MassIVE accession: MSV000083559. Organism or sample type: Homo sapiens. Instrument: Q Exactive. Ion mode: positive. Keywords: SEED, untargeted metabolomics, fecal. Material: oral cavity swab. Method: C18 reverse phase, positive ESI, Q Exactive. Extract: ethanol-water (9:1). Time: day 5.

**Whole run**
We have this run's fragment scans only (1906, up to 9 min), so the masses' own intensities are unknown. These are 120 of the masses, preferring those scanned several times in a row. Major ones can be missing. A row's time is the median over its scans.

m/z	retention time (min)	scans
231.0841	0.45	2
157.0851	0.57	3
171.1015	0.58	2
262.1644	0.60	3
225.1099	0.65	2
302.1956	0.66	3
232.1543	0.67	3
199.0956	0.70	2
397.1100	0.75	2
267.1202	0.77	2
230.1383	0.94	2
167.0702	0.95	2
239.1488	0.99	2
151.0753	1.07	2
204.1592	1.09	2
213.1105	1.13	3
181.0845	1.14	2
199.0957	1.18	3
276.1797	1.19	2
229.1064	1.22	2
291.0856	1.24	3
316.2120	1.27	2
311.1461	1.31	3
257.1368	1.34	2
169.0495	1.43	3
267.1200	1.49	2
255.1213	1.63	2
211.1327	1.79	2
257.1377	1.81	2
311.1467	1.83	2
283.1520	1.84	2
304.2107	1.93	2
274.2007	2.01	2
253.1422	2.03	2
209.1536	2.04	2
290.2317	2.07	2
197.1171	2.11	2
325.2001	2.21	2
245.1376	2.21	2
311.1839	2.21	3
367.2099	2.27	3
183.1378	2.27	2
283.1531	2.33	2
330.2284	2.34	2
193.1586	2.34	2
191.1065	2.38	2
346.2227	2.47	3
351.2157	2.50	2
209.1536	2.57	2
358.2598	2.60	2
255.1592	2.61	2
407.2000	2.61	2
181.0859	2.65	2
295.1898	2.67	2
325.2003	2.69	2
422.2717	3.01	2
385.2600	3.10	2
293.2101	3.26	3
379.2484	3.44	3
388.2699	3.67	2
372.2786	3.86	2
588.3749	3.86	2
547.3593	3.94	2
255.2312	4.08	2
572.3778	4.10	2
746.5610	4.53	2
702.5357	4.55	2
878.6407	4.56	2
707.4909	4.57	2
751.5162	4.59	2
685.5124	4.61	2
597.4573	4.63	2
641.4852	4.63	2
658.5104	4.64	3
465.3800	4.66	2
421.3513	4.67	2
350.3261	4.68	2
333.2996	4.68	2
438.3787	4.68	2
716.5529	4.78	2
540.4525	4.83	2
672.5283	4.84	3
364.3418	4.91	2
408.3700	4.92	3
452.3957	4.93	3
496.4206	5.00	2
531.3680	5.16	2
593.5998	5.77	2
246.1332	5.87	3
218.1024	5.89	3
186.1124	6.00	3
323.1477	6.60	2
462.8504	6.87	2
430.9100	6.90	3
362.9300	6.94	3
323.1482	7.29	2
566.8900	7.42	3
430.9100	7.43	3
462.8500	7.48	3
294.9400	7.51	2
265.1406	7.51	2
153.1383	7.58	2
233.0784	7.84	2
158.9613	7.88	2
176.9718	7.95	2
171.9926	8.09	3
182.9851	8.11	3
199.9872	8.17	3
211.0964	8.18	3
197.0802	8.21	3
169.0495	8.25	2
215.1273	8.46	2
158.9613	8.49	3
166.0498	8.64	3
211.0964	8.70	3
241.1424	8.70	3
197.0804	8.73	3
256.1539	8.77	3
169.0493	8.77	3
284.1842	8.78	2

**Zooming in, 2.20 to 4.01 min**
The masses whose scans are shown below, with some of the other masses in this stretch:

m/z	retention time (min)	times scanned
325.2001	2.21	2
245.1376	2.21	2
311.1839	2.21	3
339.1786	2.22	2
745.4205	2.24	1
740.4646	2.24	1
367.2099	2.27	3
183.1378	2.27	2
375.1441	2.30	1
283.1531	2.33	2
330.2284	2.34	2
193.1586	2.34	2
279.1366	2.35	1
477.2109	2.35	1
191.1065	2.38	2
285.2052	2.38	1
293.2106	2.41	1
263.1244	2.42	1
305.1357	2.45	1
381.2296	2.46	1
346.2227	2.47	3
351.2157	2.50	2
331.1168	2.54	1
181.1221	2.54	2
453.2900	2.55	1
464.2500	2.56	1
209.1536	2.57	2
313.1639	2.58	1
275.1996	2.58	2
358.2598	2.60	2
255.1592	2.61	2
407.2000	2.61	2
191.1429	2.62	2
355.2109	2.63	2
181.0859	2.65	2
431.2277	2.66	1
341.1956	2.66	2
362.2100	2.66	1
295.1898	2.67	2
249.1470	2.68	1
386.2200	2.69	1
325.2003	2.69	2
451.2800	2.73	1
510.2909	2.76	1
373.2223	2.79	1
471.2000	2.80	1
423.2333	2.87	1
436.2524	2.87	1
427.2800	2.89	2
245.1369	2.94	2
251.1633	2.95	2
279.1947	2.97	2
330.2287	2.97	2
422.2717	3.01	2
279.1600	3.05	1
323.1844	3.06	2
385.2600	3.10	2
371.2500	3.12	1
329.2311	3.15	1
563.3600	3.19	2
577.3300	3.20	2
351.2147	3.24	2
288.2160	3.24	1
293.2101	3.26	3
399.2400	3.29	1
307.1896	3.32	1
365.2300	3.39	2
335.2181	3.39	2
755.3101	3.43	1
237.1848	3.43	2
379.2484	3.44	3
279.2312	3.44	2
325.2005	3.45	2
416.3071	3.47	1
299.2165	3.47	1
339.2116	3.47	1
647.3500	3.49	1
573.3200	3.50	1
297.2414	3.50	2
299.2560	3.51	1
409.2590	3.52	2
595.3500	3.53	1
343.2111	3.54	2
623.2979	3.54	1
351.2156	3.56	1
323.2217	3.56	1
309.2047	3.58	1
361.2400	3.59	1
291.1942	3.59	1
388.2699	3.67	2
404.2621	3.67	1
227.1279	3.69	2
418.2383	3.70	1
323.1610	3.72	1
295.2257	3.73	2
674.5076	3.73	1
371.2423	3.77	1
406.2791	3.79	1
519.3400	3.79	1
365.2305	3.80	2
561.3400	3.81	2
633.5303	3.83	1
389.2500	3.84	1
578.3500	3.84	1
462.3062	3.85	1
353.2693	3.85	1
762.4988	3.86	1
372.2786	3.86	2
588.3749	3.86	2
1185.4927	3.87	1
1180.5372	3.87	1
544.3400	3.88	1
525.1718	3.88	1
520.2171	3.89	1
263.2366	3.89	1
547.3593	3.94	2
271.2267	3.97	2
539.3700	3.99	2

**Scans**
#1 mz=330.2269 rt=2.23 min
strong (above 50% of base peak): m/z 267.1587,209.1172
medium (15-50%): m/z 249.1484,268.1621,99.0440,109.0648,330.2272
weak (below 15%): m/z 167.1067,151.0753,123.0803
Likely formula C17H28O5 ([M+NH4]+, ion C17H32NO5+). Estimated probability 0.85.
Possible structures for C17H28O5 [M+NH4]+ (probability): Arteether, CCOC1OC2OC3(C)CCC4C(C)CCC(C1C)C24OO3 23%; none of these 77%
Peaks: 99.0440 C5H7O2+; 109.0648 C7H9O+; 151.0753 C9H11O2+; 167.1067 C10H15O2+ (loss of C7H17NO3); 249.1484 C15H21O3+; 267.1587 C15H23O4+; 330.2272 precursor

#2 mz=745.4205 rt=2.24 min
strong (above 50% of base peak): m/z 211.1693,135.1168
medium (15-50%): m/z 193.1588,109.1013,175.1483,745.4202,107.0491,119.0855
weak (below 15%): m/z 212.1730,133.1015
Likely HO-PEG16-OH, OCCOCCOCCOCCOCCOCCOCCOCCOCCOCCOCCOCCOCCOCCOCCOCCO (C32H66O17, [M+Na]+). Estimated probability 0.78. Likely class: Organooxygen compounds. Another ion of the same compound would help confirm this.
Peaks: 107.0491 C7H7O+; 109.1013 C8H13+; 119.0855 C9H11+; 133.1015 C10H13+; 135.1168 C10H15+; 175.1483 C13H19+; 193.1588 C13H21O+; 211.1693 C13H23O2+; 745.4202 precursor

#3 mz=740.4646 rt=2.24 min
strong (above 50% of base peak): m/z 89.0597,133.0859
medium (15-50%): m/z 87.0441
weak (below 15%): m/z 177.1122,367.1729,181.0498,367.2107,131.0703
Comes out with scan 2, and together they fit one molecule, C32H66O17, as [M+Na]+ there and [M+NH4]+ here. Likely HO-PEG16-OH, OCCOCCOCCOCCOCCOCCOCCOCCOCCOCCOCCOCCOCCOCCOCCOCCO (C32H66O17, [M+NH4]+). Estimated probability 0.83. Likely class: Organooxygen compounds.
Possible structures for C32H66O17 [M+NH4]+ (probability): HO-PEG16-OH, OCCOCCOCCOCCOCCOCCOCCOCCOCCOCCOCCOCCOCCOCCOCCOCCO 83%; none of these 17%
Peaks: 87.0441 C4H7O2+; 89.0597 C4H9O2+ from *CCOCCO; 131.0703 C6H11O3+; 133.0859 C6H13O3+ from *CCOCCOCCO; 177.1122 C8H17O4+ from *CCOCCOCCOCCO; 181.0498 C9H9O4+; 367.2107 C20H31O6+

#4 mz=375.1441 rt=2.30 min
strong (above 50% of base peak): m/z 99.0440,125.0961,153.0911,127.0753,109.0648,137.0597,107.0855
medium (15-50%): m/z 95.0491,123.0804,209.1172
Candidate ion formulas, none certain: C20H23O7+, score 0.81. If C20H23O7+: fragment formulas: 209.1172 C12H17O3+, 153.0911 C9H13O2+, 137.0597 C8H9O2+, 127.0753 C7H11O2+, 109.0648 C7H9O+, 107.0855 C8H11+, 99.0440 C5H7O2+, 95.0491 C6H7O+. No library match.

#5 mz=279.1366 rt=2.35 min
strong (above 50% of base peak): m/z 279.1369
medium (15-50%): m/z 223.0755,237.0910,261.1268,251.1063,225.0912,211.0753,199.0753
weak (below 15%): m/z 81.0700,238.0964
The ion is C19H19O2+. Estimated probability 1.00.
Possible structures for C19H18O2 [M+H]+ (probability): Oc1ccc2cc1-c1cc(ccc1O)CCC=CC=CC2 10%; none of these 90%
Peaks: 81.0700 C6H9+ (loss of C13H10O2); 199.0753 C13H11O2+ (loss of C6H8); 211.0753 C14H11O2+ (loss of C5H8); 223.0755 C15H11O2+ (loss of C4H8); 225.0912 C15H13O2+ (loss of C4H6); 237.0910 C16H13O2+ (loss of C3H6); 251.1063 C17H15O2+ (loss of C2H4); 261.1268 C19H17O+ (loss of H2O); 279.1369 precursor

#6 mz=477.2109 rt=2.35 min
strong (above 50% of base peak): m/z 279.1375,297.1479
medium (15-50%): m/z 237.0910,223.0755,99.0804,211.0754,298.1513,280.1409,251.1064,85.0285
Likely formula C25H32O9 ([M+H]+, ion C25H33O9+). Estimated probability 1.00.
Peaks: 85.0285 C4H5O2+; 99.0804 C6H11O+; 211.0754 C14H11O2+; 223.0755 C15H11O2+; 237.0910 C16H13O2+; 251.1064 C17H15O2+; 279.1375 C19H19O2+ (loss of C6H14O7); 297.1479 C19H21O3+ (loss of C6H12O6)

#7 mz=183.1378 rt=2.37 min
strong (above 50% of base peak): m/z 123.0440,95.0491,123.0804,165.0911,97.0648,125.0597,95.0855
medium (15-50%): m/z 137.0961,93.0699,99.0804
The ion is C11H19O2+. Estimated probability 1.00.
Peaks: 93.0699 C7H9+ (loss of C4H10O2); 95.0491 C6H7O+ (loss of C5H12O); 95.0855 C7H11+ (loss of C4H8O2); 97.0648 C6H9O+ (loss of C5H10O); 99.0804 C6H11O+ (loss of C5H8O); 125.0597 C7H9O2+ (loss of C4H10); 137.0961 C9H13O+ (loss of C2H6O)

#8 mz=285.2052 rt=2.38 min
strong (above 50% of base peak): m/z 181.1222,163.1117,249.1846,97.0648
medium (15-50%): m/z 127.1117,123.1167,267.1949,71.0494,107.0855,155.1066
The ion is C16H29O4+. Estimated probability 0.93.
Peaks: 71.0494 C4H7O+; 97.0648 C6H9O+ (loss of C10H20O3); 107.0855 C8H11+ (loss of C8H18O4); 123.1167 C9H15+ (loss of C7H14O4); 127.1117 C8H15O+ (loss of C8H14O3); 155.1066 C9H15O2+ (loss of C7H14O2); 181.1222 C11H17O2+ (loss of C5H12O2); 249.1846 C16H25O2+ (loss of 2 H2O); 267.1949 C16H27O3+ (loss of H2O)

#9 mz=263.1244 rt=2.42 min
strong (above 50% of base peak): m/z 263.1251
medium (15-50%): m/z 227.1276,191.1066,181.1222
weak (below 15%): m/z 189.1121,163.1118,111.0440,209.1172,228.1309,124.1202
Best ion formula, uncertain: C13H20NaO4+. Another ion of the same compound would help confirm this. Estimated probability 0.87.
Peaks: 111.0440 C6H7O2+ (loss of C7H13NaO2); 163.1118 C11H15O+ (loss of C2H5NaO3); 181.1222 C11H17O2+ (loss of C2H3NaO2); 189.1121 C9H17O4+ (loss of C4H3Na); 191.1066 C12H15O2+; 209.1172 C12H17O3+ (loss of CH3NaO); 227.1276 C12H19O4+ (loss of CHNa); 263.1251 precursor

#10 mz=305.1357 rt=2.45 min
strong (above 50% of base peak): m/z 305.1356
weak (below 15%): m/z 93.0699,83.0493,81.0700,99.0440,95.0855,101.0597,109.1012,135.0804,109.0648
Likely formula C15H22O5 ([M+Na]+, ion C15H22NaO5+). Estimated probability 0.94.
Peaks: 81.0700 C6H9+; 83.0493 C5H7O+; 93.0699 C7H9+; 95.0855 C7H11+; 99.0440 C5H7O2+; 101.0597 C5H9O2+; 109.0648 C7H9O+ (loss of C8H13NaO4); 109.1012 C8H13+ (loss of C7H9NaO5); 305.1356 precursor

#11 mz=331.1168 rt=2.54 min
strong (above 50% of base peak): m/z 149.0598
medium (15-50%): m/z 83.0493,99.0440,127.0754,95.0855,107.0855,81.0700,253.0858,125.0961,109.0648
Likely formula C18H18O6 ([M+H]+, ion C18H19O6+). A better scan would help confirm this. Estimated probability 0.79.
Peaks: 81.0700 C6H9+; 83.0493 C5H7O+; 95.0855 C7H11+; 99.0440 C5H7O2+; 107.0855 C8H11+; 109.0648 C7H9O+; 127.0754 C7H11O2+; 149.0598 C9H9O2+ (loss of C9H10O4); 253.0858 C16H13O3+ (loss of C2H6O3)

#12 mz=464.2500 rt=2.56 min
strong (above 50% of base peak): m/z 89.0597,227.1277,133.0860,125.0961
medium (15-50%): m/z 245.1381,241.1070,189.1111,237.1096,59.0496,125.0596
Likely formula C21H34O10 ([M+NH4]+, ion C21H38NO10+). Estimated probability 0.91.
Peaks: 59.0496 C3H7O+; 89.0597 C4H9O2+; 125.0596 C7H9O2+; 133.0860 C6H13O3+; 189.1111 C9H17O4+; 227.1277 C12H19O4+; 241.1070 C12H17O5+; 245.1381 C12H21O5+

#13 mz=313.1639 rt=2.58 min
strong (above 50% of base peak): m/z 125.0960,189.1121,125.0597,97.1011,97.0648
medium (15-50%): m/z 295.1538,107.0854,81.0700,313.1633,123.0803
Precursor ion composition C16H25O6+; no structure assigned.
Peaks: 81.0700 C6H9+; 97.0648 C6H9O+; 97.1011 C7H13+; 107.0854 C8H11+; 125.0597 C7H9O2+ (loss of C9H16O4); 189.1121 C9H17O4+ (loss of C7H8O2); 295.1538 C16H23O5+ (loss of H2O); 313.1633 precursor

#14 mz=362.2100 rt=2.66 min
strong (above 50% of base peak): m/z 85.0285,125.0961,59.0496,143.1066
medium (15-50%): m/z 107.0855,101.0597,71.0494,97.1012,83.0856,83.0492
Best ion formula, uncertain: C16H32N3O4S+. The call may need more than this one scan. Estimated probability 0.52.
Peaks: 59.0496 C3H7O+; 71.0494 C4H7O+; 83.0492 C5H7O+; 83.0856 C6H11+; 85.0285 C4H5O2+; 97.1012 C7H13+; 101.0597 C5H9O2+; 107.0855 C8H11+; 143.1066 C8H15O2+

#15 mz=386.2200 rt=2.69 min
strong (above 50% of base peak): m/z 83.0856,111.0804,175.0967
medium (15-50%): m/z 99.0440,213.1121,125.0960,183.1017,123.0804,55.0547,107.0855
Small ions: 107.0855 C8H11+, 83.0856 C6H11+, 55.0547 C4H7+. Candidate ion formulas, none certain: C18H33N3O4P+, score 0.10. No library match.

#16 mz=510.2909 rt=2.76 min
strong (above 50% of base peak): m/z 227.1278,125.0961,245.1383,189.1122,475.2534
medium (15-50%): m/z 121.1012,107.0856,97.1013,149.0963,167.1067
Likely formula C23H40O11 ([M+NH4]+, ion C23H44NO11+). Estimated probability 0.99.
Peaks: 97.1013 C7H13+; 107.0856 C8H11+; 149.0963 C10H13O+; 167.1067 C10H15O2+; 189.1122 C9H17O4+; 227.1278 C12H19O4+; 245.1383 C12H21O5+; 475.2534 C23H39O10+ (loss of H2O + NH3)

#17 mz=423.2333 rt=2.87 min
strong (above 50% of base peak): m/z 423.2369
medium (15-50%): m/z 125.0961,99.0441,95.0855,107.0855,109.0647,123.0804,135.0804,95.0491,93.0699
Best ion formula, uncertain: C21H36NaO7+. A better scan would help confirm this. Estimated probability 0.71.
Peaks: 93.0699 C7H9+; 95.0491 C6H7O+; 95.0855 C7H11+; 99.0441 C5H7O2+; 107.0855 C8H11+; 109.0647 C7H9O+; 423.2369 precursor

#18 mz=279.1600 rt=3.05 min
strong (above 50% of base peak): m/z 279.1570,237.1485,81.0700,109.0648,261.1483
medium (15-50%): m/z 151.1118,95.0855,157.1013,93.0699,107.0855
Losses from the precursor: C2H2O to 237.1485. Candidate ion formulas, none certain: C16H23O4+, score 0.72. If C16H23O4+: assigned ions: 261.1483 C16H21O3+, 237.1485 C14H21O3+, 157.1013 C12H13+, 151.1118 C10H15O+, 109.0648 C7H9O+, 107.0855 C8H11+, 95.0855 C7H11+, 93.0699 C7H9+, 81.0700 C6H9+. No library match. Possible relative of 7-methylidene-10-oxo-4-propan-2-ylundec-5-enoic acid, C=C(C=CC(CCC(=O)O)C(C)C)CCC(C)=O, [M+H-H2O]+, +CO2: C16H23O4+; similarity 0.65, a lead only.

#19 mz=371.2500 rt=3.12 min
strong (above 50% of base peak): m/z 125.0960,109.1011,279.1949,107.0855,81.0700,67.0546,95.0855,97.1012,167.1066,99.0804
Small ions: 109.1011 C8H13+, 107.0855 C8H11+, 97.1012 C7H13+, 95.0855 C7H11+, 81.0700 C6H9+, 67.0546 C5H7+. No formula scored well. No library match.

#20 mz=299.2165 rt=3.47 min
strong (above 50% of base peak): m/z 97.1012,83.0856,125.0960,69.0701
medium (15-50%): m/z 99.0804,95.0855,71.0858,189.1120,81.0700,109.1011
Small ions: 109.1011 C8H13+, 97.1012 C7H13+, 95.0855 C7H11+, 83.0856 C6H11+, 81.0700 C6H9+, 71.0858 C5H11+, 69.0701 C5H9+. No formula scored well. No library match.

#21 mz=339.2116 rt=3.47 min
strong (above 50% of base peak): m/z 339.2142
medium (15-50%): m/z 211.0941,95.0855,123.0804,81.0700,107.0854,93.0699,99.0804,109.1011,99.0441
Small ions: 109.1011 C8H13+, 107.0854 C8H11+, 95.0855 C7H11+, 93.0699 C7H9+, 81.0700 C6H9+. No formula scored well. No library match.

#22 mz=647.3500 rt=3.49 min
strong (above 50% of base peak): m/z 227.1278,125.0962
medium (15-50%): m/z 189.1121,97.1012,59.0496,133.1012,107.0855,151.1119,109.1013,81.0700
Small ions: 151.1119 C10H15O+, 133.1012 C10H13+, 109.1013 C8H13+, 107.0855 C8H11+, 97.1012 C7H13+, 81.0700 C6H9+, 59.0496 C3H7O+. Candidate ion formulas, none certain: C39H52O6P+, score 0.14; C28H55O16+, score 0.12. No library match.

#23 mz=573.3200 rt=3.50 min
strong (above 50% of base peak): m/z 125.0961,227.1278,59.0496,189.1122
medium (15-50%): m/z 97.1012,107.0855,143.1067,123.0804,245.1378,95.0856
Small ions: 107.0855 C8H11+, 97.1012 C7H13+, 95.0856 C7H11+, 59.0496 C3H7O+. Candidate ion formulas, none certain: C36H45O6+, score 0.46. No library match.

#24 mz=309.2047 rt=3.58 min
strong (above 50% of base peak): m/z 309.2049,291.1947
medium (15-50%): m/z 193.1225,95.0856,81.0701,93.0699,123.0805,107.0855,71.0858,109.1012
Tentatively the lipid FA 18:4;O2 (C18H28O4, [M+H]+). Estimated probability 0.58.
Peaks: 71.0858 C5H11+; 81.0701 C6H9+; 93.0699 C7H9+; 95.0856 C7H11+; 107.0855 C8H11+; 109.1012 C8H13+; 193.1225 C12H17O2+ (loss of C6H12O2); 291.1947 C18H27O3+ (loss of H2O); 309.2049 precursor

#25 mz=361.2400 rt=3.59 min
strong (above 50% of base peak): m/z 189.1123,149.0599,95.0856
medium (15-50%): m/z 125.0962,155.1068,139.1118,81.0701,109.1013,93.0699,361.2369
Small ions: 155.1068 C9H15O2+, 109.1013 C8H13+, 95.0856 C7H11+, 93.0699 C7H9+, 81.0701 C6H9+. Candidate ion formulas, none certain: C19H37O4S+, score 0.36. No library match.

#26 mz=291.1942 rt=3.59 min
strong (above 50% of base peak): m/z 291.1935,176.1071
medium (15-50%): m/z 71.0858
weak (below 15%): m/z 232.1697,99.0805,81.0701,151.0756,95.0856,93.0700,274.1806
Elutes with scan 24, and the two masses fit one molecule, C18H28O4, as [M+H]+ there and [M+H-H2O]+ here. The ion is then C18H27O3+.

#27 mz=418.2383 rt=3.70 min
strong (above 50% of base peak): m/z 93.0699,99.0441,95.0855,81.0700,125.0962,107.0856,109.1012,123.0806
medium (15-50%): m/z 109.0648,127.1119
Candidate ion formulas, none certain: C27H32NO3+, score 0.66. If right, neutral C27H31NO3, [M+H]+. If C27H32NO3+: assigned ions: 127.1119 C8H15O+, 109.1012 C8H13+, 109.0648 C7H9O+, 107.0856 C8H11+, 99.0441 C5H7O2+, 95.0855 C7H11+, 93.0699 C7H9+, 81.0700 C6H9+. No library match.

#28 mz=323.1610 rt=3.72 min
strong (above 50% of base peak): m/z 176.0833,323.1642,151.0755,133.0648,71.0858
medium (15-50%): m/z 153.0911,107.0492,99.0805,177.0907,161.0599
Small ions: 71.0858 C5H11+. Candidate ion formulas, none certain: C16H23N2O5+, score 0.21; C14H28O6P+, score 0.20. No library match.

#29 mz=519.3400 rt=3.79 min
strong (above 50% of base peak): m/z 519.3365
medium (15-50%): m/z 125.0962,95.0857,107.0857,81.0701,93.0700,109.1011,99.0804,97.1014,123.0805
Small ions: 109.1011 C8H13+, 107.0857 C8H11+, 97.1014 C7H13+, 95.0857 C7H11+, 93.0700 C7H9+, 81.0701 C6H9+. No formula scored well. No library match.

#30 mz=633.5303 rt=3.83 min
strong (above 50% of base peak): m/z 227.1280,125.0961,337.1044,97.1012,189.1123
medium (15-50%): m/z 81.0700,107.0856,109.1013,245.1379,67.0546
Best ion formula, uncertain: C36H73O8+. A better scan would help confirm this. Estimated probability 0.89.
Peaks: 67.0546 C5H7+; 81.0700 C6H9+; 97.1012 C7H13+; 107.0856 C8H11+; 109.1013 C8H13+; 189.1123 C9H17O4+; 227.1280 C12H19O4+; 245.1379 C12H21O5+

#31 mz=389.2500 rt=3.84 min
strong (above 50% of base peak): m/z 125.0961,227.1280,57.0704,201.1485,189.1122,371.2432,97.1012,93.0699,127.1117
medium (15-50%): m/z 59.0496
Best ion formula, uncertain: C20H37O7+.
Peaks: 57.0704 C4H9+; 59.0496 C3H7O+; 93.0699 C7H9+; 97.1012 C7H13+; 127.1117 C8H15O+; 189.1122 C9H17O4+; 201.1485 C11H21O3+ (loss of C9H16O4); 227.1280 C12H19O4+ (loss of C8H18O3); 371.2432 C20H35O6+ (loss of H2O)

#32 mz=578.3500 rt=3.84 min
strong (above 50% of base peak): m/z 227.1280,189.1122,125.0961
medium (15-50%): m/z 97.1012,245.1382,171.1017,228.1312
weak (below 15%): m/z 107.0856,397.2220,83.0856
Best ion formula, uncertain: C28H52NO11+. Estimated probability 0.57.
Peaks: 83.0856 C6H11+; 97.1012 C7H13+; 107.0856 C8H11+; 171.1017 C9H15O3+; 189.1122 C9H17O4+; 227.1280 C12H19O4+; 245.1382 C12H21O5+

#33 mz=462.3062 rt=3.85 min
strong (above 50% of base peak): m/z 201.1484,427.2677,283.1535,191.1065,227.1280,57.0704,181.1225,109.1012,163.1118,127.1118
Likely formula C23H40O8 ([M+NH4]+, ion C23H44NO8+). A better scan would help confirm this. Estimated probability 0.76.
Peaks: 57.0704 C4H9+; 109.1012 C8H13+; 127.1118 C8H15O+; 163.1118 C11H15O+; 181.1225 C11H17O2+; 191.1065 C12H15O2+; 201.1484 C11H21O3+; 227.1280 C12H19O4+; 427.2677 C23H39O7+ (loss of H2O + NH3)

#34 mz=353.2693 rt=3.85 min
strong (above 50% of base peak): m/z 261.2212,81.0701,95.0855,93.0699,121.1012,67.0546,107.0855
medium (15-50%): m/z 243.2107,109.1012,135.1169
Tentatively the lipid MG 18:3 (C21H36O4, [M+H]+). Estimated probability 0.57.
Peaks: 67.0546 C5H7+; 81.0701 C6H9+; 93.0699 C7H9+; 95.0855 C7H11+; 107.0855 C8H11+; 109.1012 C8H13+; 135.1169 C10H15+; 243.2107 C18H27+; 261.2212 C18H29O+ (loss of C3H8O3)

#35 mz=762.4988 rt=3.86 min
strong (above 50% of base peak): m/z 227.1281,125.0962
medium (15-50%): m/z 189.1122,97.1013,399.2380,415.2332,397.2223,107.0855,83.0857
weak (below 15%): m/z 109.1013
Likely formula C39H68O13 ([M+NH4]+, ion C39H72NO13+). Estimated probability 0.73.
Peaks: 83.0857 C6H11+; 97.1013 C7H13+; 107.0855 C8H11+; 109.1013 C8H13+; 189.1122 C9H17O4+; 227.1281 C12H19O4+; 397.2223 C21H33O7+; 399.2380 C21H35O7+; 415.2332 C21H35O8+

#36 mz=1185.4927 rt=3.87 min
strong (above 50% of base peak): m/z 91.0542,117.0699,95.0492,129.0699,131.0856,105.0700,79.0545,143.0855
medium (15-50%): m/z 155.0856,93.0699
Small ions: 155.0856 C12H11+, 143.0855 C11H11+, 131.0856 C10H11+, 129.0699 C10H9+, 117.0699 C9H9+, 105.0700 C8H9+, 93.0699 C7H9+, 91.0542 C7H7+, 79.0545 C6H7+. No formula scored well. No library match.

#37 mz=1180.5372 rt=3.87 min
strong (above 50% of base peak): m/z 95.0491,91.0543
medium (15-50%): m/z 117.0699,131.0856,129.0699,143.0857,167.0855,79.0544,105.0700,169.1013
Small ions: 169.1013 C13H13+, 143.0857 C11H11+, 131.0856 C10H11+, 129.0699 C10H9+, 117.0699 C9H9+, 105.0700 C8H9+, 91.0543 C7H7+, 79.0544 C6H7+. No formula scored well. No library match.

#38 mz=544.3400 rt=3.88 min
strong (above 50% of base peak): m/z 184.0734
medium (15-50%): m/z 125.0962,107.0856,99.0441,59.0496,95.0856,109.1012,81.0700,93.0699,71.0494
Best ion formula, uncertain: C28H51NO7P+. Estimated probability 0.58.
Peaks: 59.0496 C3H7O+; 71.0494 C4H7O+; 81.0700 C6H9+; 93.0699 C7H9+; 95.0856 C7H11+; 99.0441 C5H7O2+; 107.0856 C8H11+; 109.1012 C8H13+; 184.0734 C5H15NO4P+

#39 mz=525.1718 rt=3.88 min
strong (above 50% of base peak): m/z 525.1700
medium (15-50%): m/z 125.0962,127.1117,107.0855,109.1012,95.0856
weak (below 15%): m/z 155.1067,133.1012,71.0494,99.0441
Likely formula C26H30O10 ([M+Na]+, ion C26H30NaO10+). Another ion of the same compound would help confirm this. Estimated probability 0.73.
Peaks: 71.0494 C4H7O+; 95.0856 C7H11+; 99.0441 C5H7O2+; 107.0855 C8H11+; 109.1012 C8H13+; 127.1117 C8H15O+; 133.1012 C10H13+; 155.1067 C9H15O2+; 525.1700 precursor

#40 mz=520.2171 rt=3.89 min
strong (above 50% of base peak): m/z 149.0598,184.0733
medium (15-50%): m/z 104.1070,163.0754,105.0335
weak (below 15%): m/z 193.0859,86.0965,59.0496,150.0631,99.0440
Appears at about the same time as scan 39, and the two masses fit one molecule, C26H30O10, as [M+Na]+ there and [M+NH4]+ here. From this scan alone: Small ions: 104.1070 C5H14NO+, 86.0965 C5H12N+, 59.0496 C3H7O+. No formula scored well. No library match.

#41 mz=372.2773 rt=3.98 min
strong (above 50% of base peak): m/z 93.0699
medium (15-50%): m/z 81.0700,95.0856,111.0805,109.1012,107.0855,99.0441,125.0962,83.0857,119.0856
Likely formula C20H34O5 ([M+NH4]+, ion C20H38NO5+). Estimated probability 0.82.
Peaks: 81.0700 C6H9+; 83.0857 C6H11+; 93.0699 C7H9+; 95.0856 C7H11+; 99.0441 C5H7O2+; 107.0855 C8H11+; 109.1012 C8H13+; 111.0805 C7H11O+; 119.0856 C9H11+

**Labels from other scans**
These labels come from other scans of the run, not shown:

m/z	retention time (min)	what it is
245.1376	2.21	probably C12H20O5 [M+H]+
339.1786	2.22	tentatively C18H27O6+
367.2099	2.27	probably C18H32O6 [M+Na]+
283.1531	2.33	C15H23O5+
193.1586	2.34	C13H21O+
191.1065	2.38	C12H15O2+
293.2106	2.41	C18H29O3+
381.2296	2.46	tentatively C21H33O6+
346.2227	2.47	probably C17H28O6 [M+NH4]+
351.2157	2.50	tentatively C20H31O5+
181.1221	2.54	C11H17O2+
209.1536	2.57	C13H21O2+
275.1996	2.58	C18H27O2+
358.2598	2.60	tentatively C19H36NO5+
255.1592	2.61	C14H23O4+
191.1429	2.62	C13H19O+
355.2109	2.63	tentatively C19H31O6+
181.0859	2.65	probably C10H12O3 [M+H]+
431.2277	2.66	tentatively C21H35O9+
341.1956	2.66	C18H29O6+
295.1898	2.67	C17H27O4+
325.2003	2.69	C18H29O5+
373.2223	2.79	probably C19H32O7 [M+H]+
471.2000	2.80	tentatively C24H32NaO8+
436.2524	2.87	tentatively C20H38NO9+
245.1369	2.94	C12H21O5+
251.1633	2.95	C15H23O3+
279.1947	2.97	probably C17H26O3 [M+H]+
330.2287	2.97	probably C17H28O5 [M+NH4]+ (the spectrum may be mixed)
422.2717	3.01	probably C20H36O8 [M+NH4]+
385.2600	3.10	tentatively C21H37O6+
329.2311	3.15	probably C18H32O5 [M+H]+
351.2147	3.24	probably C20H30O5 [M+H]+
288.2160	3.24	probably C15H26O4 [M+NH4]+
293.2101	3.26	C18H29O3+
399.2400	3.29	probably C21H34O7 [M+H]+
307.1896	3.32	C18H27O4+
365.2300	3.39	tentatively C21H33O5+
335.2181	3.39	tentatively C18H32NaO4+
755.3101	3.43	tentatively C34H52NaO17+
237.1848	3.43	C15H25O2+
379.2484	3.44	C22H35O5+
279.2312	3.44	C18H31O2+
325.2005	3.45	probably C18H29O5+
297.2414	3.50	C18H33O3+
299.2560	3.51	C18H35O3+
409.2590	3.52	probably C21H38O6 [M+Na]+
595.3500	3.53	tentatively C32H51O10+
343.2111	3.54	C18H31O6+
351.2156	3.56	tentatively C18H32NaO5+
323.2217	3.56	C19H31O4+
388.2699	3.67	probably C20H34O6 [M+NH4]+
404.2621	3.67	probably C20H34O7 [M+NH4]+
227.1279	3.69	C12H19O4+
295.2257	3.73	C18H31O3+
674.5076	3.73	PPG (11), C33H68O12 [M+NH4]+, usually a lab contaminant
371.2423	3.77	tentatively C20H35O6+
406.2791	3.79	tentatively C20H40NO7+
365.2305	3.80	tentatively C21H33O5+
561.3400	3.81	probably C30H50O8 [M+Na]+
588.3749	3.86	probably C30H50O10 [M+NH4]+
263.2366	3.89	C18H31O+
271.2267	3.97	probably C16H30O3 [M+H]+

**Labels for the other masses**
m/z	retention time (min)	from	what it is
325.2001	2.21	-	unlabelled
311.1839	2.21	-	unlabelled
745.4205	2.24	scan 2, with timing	probably [M+Na]+ of the molecule that gives 740.4646 (likely HO-PEG16-OH), usually a lab contaminant
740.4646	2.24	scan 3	likely HO-PEG16-OH, C32H66O17 [M+NH4]+, usually a lab contaminant
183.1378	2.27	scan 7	C11H19O2+
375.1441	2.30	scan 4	unlabelled
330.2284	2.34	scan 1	probably C17H28O5 [M+NH4]+
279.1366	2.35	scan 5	C19H19O2+
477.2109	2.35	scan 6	probably C25H32O9 [M+H]+
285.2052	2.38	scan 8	C16H29O4+
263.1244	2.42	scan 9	tentatively C13H20NaO4+
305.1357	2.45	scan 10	probably C15H22O5 [M+Na]+
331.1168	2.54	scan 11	probably C18H18O6 [M+H]+
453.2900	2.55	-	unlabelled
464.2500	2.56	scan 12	probably C21H34O10 [M+NH4]+
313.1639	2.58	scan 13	C16H25O6+
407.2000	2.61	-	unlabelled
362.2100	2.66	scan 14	tentatively C16H32N3O4S+
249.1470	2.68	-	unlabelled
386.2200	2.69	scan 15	unlabelled
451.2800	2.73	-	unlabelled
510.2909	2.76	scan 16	probably C23H40O11 [M+NH4]+
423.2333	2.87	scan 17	tentatively C21H36NaO7+
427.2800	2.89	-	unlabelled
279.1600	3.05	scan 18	unlabelled
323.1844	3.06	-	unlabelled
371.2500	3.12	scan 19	unlabelled
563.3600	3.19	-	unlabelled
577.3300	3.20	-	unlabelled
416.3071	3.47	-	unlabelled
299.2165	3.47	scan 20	unlabelled
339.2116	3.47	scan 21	unlabelled
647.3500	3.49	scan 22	unlabelled
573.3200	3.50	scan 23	unlabelled
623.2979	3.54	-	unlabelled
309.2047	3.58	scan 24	tentatively FA 18:4;O2, C18H28O4 [M+H]+
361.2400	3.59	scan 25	unlabelled
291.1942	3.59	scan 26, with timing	probably [M+H-H2O]+ of the molecule that gives 309.2047 (tentatively FA 18:4;O2)
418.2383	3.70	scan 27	unlabelled
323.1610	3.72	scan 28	unlabelled
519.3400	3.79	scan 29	unlabelled
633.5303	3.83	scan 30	tentatively C36H73O8+
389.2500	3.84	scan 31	tentatively C20H37O7+
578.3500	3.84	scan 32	tentatively C28H52NO11+
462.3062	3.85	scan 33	probably C23H40O8 [M+NH4]+
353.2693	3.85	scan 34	tentatively MG 18:3, C21H36O4 [M+H]+
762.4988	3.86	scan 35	probably C39H68O13 [M+NH4]+
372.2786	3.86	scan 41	probably C20H34O5 [M+NH4]+
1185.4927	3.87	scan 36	unlabelled
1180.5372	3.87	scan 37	unlabelled
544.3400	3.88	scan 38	tentatively C28H51NO7P+
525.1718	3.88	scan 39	probably C26H30O10 [M+Na]+
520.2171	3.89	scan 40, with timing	probably [M+NH4]+ of the molecule that gives 525.1718 (C26H30O10)
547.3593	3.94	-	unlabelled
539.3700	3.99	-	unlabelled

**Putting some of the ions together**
- At 2.24 min, 2 masses probably come from one molecule, likely HO-PEG16-OH (C32H66O17), usually a lab contaminant: 740.4646 [M+NH4]+ and 745.4205 [M+Na]+.
- At 3.58 min, 2 masses probably come from one molecule, tentatively FA 18:4;O2 (C18H28O4): 309.2047 [M+H]+ and 291.1942 [M+H-H2O]+.
- At 3.88 min, 2 masses probably come from one molecule, C26H30O10: 525.1718 [M+Na]+ and 520.2171 [M+NH4]+.